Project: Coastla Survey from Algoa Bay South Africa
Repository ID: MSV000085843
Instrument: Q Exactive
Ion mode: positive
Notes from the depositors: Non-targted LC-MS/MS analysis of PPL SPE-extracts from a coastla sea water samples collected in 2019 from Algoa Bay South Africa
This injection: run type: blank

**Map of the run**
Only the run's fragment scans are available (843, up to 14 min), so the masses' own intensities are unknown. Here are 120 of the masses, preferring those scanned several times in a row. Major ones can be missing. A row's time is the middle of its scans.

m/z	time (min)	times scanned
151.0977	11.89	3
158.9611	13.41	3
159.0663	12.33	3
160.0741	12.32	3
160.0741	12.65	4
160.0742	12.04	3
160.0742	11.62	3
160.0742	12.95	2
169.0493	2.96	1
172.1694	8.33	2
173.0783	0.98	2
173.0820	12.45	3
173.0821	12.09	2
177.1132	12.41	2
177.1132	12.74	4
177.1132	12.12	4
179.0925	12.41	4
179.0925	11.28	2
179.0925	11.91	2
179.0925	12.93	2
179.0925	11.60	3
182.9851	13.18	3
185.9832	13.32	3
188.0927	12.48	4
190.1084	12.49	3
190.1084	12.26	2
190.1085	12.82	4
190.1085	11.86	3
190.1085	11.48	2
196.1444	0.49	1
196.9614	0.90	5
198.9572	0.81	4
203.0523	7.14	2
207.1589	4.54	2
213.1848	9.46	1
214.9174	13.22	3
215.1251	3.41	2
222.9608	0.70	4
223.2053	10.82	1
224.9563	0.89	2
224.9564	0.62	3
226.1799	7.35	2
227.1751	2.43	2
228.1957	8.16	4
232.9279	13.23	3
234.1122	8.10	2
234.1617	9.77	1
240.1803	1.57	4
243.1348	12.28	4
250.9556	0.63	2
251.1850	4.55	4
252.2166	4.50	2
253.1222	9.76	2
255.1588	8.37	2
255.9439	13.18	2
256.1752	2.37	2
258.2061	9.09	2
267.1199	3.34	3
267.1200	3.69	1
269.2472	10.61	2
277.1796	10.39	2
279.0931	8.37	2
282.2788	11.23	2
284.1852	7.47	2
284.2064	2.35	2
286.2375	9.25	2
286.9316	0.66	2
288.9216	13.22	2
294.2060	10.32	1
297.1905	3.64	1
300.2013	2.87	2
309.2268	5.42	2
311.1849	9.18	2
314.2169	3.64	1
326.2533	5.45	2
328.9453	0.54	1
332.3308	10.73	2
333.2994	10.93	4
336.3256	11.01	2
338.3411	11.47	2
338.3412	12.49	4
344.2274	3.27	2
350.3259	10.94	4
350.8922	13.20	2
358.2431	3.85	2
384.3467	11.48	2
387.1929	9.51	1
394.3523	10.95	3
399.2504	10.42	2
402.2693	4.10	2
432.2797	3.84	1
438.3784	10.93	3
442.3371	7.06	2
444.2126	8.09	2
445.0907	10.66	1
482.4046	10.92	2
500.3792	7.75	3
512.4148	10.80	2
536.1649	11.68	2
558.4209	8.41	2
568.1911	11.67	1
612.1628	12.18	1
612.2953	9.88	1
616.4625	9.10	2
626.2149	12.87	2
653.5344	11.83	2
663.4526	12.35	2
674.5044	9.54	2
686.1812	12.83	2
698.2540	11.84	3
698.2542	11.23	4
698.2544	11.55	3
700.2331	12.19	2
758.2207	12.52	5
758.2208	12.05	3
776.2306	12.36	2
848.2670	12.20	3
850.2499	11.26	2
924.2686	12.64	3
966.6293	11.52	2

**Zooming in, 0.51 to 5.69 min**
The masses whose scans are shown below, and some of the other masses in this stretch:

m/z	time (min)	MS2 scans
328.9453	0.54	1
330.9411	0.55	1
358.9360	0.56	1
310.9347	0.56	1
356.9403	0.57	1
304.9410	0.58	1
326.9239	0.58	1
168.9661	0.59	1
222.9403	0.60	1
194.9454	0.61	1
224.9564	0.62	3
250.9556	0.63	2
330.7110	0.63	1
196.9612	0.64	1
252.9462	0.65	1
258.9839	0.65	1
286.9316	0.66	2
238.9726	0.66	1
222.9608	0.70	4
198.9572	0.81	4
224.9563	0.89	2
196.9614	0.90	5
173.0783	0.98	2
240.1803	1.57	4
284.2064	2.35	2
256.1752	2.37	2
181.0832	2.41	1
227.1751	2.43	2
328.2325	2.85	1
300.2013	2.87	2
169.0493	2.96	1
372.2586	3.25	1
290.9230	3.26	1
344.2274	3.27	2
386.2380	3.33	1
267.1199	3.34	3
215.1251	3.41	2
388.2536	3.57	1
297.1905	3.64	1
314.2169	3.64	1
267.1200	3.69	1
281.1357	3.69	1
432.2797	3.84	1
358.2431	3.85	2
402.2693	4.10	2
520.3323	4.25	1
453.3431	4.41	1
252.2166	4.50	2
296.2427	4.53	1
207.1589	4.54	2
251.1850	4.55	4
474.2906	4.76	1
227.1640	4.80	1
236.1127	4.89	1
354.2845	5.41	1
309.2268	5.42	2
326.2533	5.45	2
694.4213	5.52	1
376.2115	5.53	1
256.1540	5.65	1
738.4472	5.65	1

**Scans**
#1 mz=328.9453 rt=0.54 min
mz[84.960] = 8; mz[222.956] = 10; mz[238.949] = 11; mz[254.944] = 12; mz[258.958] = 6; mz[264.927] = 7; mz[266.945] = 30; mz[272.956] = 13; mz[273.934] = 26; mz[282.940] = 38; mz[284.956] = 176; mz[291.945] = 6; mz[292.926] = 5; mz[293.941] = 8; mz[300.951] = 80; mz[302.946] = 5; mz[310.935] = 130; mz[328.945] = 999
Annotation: Reads as inorganic or metal-containing ion. Estimated probability 0.80.

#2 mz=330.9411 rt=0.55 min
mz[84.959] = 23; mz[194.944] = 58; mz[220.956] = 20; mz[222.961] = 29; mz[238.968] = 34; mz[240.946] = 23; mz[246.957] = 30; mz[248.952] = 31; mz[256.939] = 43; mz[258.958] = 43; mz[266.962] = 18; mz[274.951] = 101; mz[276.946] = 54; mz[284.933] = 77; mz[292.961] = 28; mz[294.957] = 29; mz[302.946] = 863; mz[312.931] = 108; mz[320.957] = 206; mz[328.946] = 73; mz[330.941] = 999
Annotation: Reads as inorganic or metal-containing ion. Estimated probability 0.80.

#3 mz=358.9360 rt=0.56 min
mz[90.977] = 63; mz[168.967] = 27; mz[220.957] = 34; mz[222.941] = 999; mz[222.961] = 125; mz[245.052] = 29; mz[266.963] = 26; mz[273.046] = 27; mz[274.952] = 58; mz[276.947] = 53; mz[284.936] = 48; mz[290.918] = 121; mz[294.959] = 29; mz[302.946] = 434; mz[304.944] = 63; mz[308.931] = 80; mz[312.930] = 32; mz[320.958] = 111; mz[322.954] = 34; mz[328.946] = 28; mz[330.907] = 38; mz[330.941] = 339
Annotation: Mass differences fit CO to 330.941. Ranked ion formulas (unconfirmed): C6H10NaO10P2S+, score 0.09. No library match.

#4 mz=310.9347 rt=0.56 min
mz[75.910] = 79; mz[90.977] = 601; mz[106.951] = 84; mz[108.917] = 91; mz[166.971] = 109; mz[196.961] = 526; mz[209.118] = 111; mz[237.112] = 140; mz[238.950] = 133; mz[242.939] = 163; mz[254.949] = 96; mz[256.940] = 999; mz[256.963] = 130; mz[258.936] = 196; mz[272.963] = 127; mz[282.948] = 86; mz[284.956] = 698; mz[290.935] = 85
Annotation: Reads as inorganic or metal-containing ion. Estimated probability 0.80.

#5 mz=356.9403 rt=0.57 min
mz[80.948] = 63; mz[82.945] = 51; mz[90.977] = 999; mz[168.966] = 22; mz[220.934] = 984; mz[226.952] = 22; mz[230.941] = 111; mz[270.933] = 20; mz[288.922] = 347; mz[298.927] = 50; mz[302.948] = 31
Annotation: Reads as inorganic or metal-containing ion. Estimated probability 0.80.

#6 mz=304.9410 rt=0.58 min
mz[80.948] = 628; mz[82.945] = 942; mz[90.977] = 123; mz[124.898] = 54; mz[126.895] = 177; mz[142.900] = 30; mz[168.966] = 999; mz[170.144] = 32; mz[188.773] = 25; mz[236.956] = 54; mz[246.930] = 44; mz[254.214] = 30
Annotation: Reads as inorganic or metal-containing ion. Estimated probability 0.65.

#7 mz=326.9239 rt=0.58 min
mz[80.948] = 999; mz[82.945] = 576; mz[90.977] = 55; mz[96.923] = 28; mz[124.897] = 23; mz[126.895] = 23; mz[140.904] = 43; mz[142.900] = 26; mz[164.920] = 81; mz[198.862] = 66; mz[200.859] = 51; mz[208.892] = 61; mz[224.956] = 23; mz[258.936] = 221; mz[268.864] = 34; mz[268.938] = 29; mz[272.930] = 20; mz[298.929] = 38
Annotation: Reads as inorganic or metal-containing ion. Estimated probability 0.80.

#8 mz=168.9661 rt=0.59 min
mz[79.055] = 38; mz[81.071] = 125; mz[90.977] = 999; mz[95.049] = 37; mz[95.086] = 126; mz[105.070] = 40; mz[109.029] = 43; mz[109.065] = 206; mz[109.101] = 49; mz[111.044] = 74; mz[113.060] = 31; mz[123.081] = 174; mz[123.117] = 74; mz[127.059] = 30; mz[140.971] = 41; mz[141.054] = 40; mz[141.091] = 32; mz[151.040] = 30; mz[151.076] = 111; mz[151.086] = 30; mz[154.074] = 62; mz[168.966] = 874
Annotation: Formula: undetermined. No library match.

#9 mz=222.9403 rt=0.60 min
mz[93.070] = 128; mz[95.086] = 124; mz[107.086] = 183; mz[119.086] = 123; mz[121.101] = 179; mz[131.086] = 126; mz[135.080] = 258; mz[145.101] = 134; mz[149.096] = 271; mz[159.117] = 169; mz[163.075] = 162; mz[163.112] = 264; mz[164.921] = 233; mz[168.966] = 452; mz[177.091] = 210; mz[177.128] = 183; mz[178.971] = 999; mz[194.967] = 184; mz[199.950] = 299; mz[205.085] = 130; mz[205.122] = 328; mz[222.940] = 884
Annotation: Formula: undetermined. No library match.

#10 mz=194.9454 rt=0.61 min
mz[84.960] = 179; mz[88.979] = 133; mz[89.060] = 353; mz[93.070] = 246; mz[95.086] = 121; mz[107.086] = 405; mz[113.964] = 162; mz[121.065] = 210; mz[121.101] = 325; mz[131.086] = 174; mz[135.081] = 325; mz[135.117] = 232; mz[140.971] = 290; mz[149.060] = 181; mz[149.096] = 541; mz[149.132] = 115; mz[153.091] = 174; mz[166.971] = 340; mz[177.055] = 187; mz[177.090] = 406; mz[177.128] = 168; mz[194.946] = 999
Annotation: Formula: undetermined. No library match.

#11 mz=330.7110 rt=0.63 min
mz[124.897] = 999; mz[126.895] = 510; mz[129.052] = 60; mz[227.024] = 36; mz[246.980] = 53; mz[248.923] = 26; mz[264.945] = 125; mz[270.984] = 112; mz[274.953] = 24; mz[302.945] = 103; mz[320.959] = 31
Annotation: Reads as inorganic or metal-containing ion. Estimated probability 0.80.

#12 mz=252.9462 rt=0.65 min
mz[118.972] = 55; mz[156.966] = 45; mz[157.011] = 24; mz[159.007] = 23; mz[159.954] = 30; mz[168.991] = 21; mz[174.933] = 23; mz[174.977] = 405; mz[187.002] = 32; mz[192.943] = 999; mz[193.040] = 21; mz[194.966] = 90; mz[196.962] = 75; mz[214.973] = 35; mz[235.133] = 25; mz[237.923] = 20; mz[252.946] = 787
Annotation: Reads as inorganic or metal-containing ion. Estimated probability 0.80.

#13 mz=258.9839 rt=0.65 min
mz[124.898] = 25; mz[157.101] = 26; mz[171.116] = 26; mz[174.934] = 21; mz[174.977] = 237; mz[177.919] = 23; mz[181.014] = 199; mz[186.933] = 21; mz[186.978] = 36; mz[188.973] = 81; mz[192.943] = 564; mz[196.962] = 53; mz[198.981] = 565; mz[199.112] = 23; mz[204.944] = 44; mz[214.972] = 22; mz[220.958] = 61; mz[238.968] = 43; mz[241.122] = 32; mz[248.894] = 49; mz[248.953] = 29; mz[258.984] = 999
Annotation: Reads as inorganic or metal-containing ion. Estimated probability 0.80.

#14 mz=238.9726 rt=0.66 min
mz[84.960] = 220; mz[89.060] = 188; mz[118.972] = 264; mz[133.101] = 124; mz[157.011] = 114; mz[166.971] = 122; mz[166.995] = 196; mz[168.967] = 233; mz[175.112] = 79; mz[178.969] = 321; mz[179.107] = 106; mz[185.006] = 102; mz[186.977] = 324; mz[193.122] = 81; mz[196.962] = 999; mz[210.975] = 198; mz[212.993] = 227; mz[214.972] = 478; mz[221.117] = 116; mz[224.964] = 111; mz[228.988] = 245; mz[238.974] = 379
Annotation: Formula: undetermined. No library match.

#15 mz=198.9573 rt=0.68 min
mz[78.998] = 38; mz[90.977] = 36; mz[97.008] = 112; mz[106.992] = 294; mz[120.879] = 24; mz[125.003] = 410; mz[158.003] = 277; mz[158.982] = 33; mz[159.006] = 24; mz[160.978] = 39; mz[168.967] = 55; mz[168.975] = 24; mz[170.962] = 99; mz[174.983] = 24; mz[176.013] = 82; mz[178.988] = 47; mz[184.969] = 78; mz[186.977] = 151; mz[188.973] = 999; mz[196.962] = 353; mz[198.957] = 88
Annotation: Reads as inorganic or metal-containing ion. A better scan would help confirm this. Estimated probability 0.74.

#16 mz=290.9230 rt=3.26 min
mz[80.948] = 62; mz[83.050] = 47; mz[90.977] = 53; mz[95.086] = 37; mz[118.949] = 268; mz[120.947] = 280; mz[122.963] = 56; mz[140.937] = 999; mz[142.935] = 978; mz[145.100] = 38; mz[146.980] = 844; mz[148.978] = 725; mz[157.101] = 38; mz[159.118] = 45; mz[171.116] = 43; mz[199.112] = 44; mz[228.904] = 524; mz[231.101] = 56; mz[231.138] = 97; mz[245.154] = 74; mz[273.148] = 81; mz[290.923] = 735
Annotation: Reads as inorganic or metal-containing ion. Estimated probability 0.80.

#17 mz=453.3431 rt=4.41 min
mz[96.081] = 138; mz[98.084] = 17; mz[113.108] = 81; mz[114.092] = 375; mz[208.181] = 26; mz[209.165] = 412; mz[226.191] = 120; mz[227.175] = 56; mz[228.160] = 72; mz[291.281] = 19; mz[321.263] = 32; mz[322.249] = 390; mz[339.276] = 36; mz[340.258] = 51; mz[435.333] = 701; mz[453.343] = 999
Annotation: The ion is C24H45N4O4+.

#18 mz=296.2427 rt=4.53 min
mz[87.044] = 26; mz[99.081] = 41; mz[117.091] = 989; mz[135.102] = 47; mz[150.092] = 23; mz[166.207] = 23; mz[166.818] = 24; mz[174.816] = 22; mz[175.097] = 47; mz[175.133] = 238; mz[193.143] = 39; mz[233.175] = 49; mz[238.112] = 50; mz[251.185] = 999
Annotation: [M+NH4]+ of C14H30O5; best candidate, uncertain: CCOCC(C)OCC(C)OCC(C)OCC(C)O. Estimated probability 0.62.
Chance of each structure for C14H30O5 [M+NH4]+:
- CCOCC(C)OCC(C)OCC(C)OCC(C)O (62%)
- 2-[2-[2-(2-ethoxypropoxy)propoxy]propoxy]propan-1-ol, CCOC(C)COC(C)COC(C)COC(C)CO (6%)
- none of these (32%)
Peaks:
- 251.185 C12H27O5+ loss of C2H7N
- 233.175 C12H25O4+
- 135.102 C6H15O3+
- 117.091 C6H13O2+
- 99.081 C6H11O+

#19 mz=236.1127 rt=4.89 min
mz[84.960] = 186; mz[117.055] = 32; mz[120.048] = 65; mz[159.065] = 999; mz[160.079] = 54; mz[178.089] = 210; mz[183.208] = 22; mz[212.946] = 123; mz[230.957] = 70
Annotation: [M+NH4]+ of C9H14O6, probably triacetin, CC(=O)OCC(COC(C)=O)OC(C)=O. Estimated probability 0.75.
Chance of each structure for C9H14O6 [M+NH4]+:
- triacetin, CC(=O)OCC(COC(C)=O)OC(C)=O (75%)
- none of these (25%)
Peaks:
- 159.065 C7H11O4+ loss of C2H7NO2

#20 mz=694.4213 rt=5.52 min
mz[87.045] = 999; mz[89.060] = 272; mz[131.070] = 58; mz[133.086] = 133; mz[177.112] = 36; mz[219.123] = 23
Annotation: Likely formula C30H60O16 ([M+NH4]+, ion C30H64NO16+). Estimated probability 0.98.
Chance of each structure for C30H60O16 [M+NH4]+:
- CC(=O)OCCOCCOCCOCCOCCOCCOCCOCCOCCOCCOCCOCCOCCOCCO (in silico) (18%)
- none of these (82%)
Peaks:
- 133.086 C6H13O3+
- 131.070 C6H11O3+
- 89.060 C4H9O2+
- 87.045 C4H7O2+

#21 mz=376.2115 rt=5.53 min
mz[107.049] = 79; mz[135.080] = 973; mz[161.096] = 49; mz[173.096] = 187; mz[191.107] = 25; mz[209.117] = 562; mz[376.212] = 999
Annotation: The ion is C21H30NO5+. Estimated probability 1.00.
Peaks:
- 376.212 precursor
- 209.117 C12H17O3+
- 173.096 C12H13O+
- 161.096 C11H13O+
- 135.080 C9H11O+
- 107.049 C7H7O+

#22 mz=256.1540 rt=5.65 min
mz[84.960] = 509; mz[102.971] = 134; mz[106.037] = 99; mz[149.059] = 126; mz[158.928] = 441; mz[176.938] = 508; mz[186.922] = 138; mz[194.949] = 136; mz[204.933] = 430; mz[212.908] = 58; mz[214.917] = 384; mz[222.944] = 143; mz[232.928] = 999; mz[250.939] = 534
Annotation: Reads as inorganic or metal-containing ion. Estimated probability 0.80.

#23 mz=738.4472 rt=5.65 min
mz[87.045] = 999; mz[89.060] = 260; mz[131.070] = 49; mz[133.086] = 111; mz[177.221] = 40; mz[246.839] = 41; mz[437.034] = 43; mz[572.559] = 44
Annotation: Likely formula C32H64O17 ([M+NH4]+, ion C32H68NO17+). Estimated probability 0.95. Class: Organooxygen compounds.
Chance of each structure for C32H64O17 [M+NH4]+:
- CC(=O)OCCOCCOCCOCCOCCOCCOCCOCCOCCOCCOCCOCCOCCOCCOCCO (44%)
- none of these (56%)
Peaks:
- 133.086 C6H13O3+
- 131.070 C6H11O3+
- 89.060 C4H9O2+
- 87.045 C4H7O2+

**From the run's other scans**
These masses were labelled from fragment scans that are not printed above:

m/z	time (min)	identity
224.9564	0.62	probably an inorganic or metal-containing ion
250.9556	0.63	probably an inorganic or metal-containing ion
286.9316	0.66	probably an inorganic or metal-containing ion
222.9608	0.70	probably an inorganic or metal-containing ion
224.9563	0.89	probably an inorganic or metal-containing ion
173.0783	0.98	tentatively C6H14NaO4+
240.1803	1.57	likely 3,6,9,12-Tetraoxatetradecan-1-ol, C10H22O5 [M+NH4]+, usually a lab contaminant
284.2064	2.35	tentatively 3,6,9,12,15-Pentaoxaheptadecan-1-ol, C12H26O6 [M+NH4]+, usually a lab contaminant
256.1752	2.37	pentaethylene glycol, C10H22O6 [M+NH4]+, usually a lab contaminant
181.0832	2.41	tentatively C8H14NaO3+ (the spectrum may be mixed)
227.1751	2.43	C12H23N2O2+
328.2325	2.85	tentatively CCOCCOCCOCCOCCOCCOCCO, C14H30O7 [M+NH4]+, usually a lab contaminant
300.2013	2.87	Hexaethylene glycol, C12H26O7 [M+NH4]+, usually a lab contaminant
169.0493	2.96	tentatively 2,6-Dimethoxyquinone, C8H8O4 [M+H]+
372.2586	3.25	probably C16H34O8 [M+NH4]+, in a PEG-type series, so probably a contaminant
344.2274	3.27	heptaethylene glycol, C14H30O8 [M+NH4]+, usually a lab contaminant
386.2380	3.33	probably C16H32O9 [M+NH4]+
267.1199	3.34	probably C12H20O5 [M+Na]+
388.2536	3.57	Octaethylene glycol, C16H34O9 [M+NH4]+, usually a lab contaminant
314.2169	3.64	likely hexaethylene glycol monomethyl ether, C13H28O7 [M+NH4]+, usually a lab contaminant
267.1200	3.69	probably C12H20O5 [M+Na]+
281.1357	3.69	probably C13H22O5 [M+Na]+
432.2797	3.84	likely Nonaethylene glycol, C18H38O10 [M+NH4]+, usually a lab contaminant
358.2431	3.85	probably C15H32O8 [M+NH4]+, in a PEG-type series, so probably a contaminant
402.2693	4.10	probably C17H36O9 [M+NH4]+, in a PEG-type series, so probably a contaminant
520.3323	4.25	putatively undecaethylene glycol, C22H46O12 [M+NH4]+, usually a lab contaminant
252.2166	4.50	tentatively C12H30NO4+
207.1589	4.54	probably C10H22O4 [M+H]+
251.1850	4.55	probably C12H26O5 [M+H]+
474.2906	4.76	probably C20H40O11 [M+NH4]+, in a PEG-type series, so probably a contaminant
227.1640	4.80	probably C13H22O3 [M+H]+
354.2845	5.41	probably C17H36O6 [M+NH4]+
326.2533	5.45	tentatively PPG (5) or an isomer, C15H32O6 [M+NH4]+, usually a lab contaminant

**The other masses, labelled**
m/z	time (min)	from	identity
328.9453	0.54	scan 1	probably an inorganic or metal-containing ion
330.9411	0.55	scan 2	probably an inorganic or metal-containing ion
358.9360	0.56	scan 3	unlabelled
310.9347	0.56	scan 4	probably an inorganic or metal-containing ion
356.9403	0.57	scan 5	probably an inorganic or metal-containing ion
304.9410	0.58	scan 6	probably an inorganic or metal-containing ion
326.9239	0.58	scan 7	probably an inorganic or metal-containing ion
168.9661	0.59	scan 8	unlabelled
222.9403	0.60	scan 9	unlabelled
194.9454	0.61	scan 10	unlabelled
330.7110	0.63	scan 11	probably an inorganic or metal-containing ion
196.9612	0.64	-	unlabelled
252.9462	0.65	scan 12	probably an inorganic or metal-containing ion
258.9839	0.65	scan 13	probably an inorganic or metal-containing ion
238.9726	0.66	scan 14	unlabelled
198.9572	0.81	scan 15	probably an inorganic or metal-containing ion
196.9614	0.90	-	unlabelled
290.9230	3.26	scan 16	probably an inorganic or metal-containing ion
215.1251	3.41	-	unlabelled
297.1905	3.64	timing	probably [M+H]+ of the molecule that gives 314.2169 (likely hexaethylene glycol monomethyl ether), usually a lab contaminant
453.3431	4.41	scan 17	probably C24H45N4O4+
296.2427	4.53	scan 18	tentatively CCOCC(C)OCC(C)OCC(C)OCC(C)O, C14H30O5 [M+NH4]+, usually a lab contaminant
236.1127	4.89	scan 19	likely triacetin, C9H14O6 [M+NH4]+
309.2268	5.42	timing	probably [M+H]+ of the molecule that gives 326.2533 (tentatively PPG (5) or an isomer), usually a lab contaminant
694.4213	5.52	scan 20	probably C30H60O16 [M+NH4]+, in a PEG-type series, so probably a contaminant
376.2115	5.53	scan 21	C21H30NO5+
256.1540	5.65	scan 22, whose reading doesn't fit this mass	unlabelled
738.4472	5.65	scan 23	probably C32H64O17 [M+NH4]+, in a PEG-type series, so probably a contaminant

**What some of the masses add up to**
- At 3.64 min, 2 masses probably come from one molecule, likely hexaethylene glycol monomethyl ether (C13H28O7), usually a lab contaminant: 314.2169 [M+NH4]+ and 297.1905 [M+H]+.
- At 5.45 min, 2 masses probably come from one molecule, tentatively PPG (5) or an isomer (C15H32O6), usually a lab contaminant: 326.2533 [M+NH4]+ and 309.2268 [M+H]+.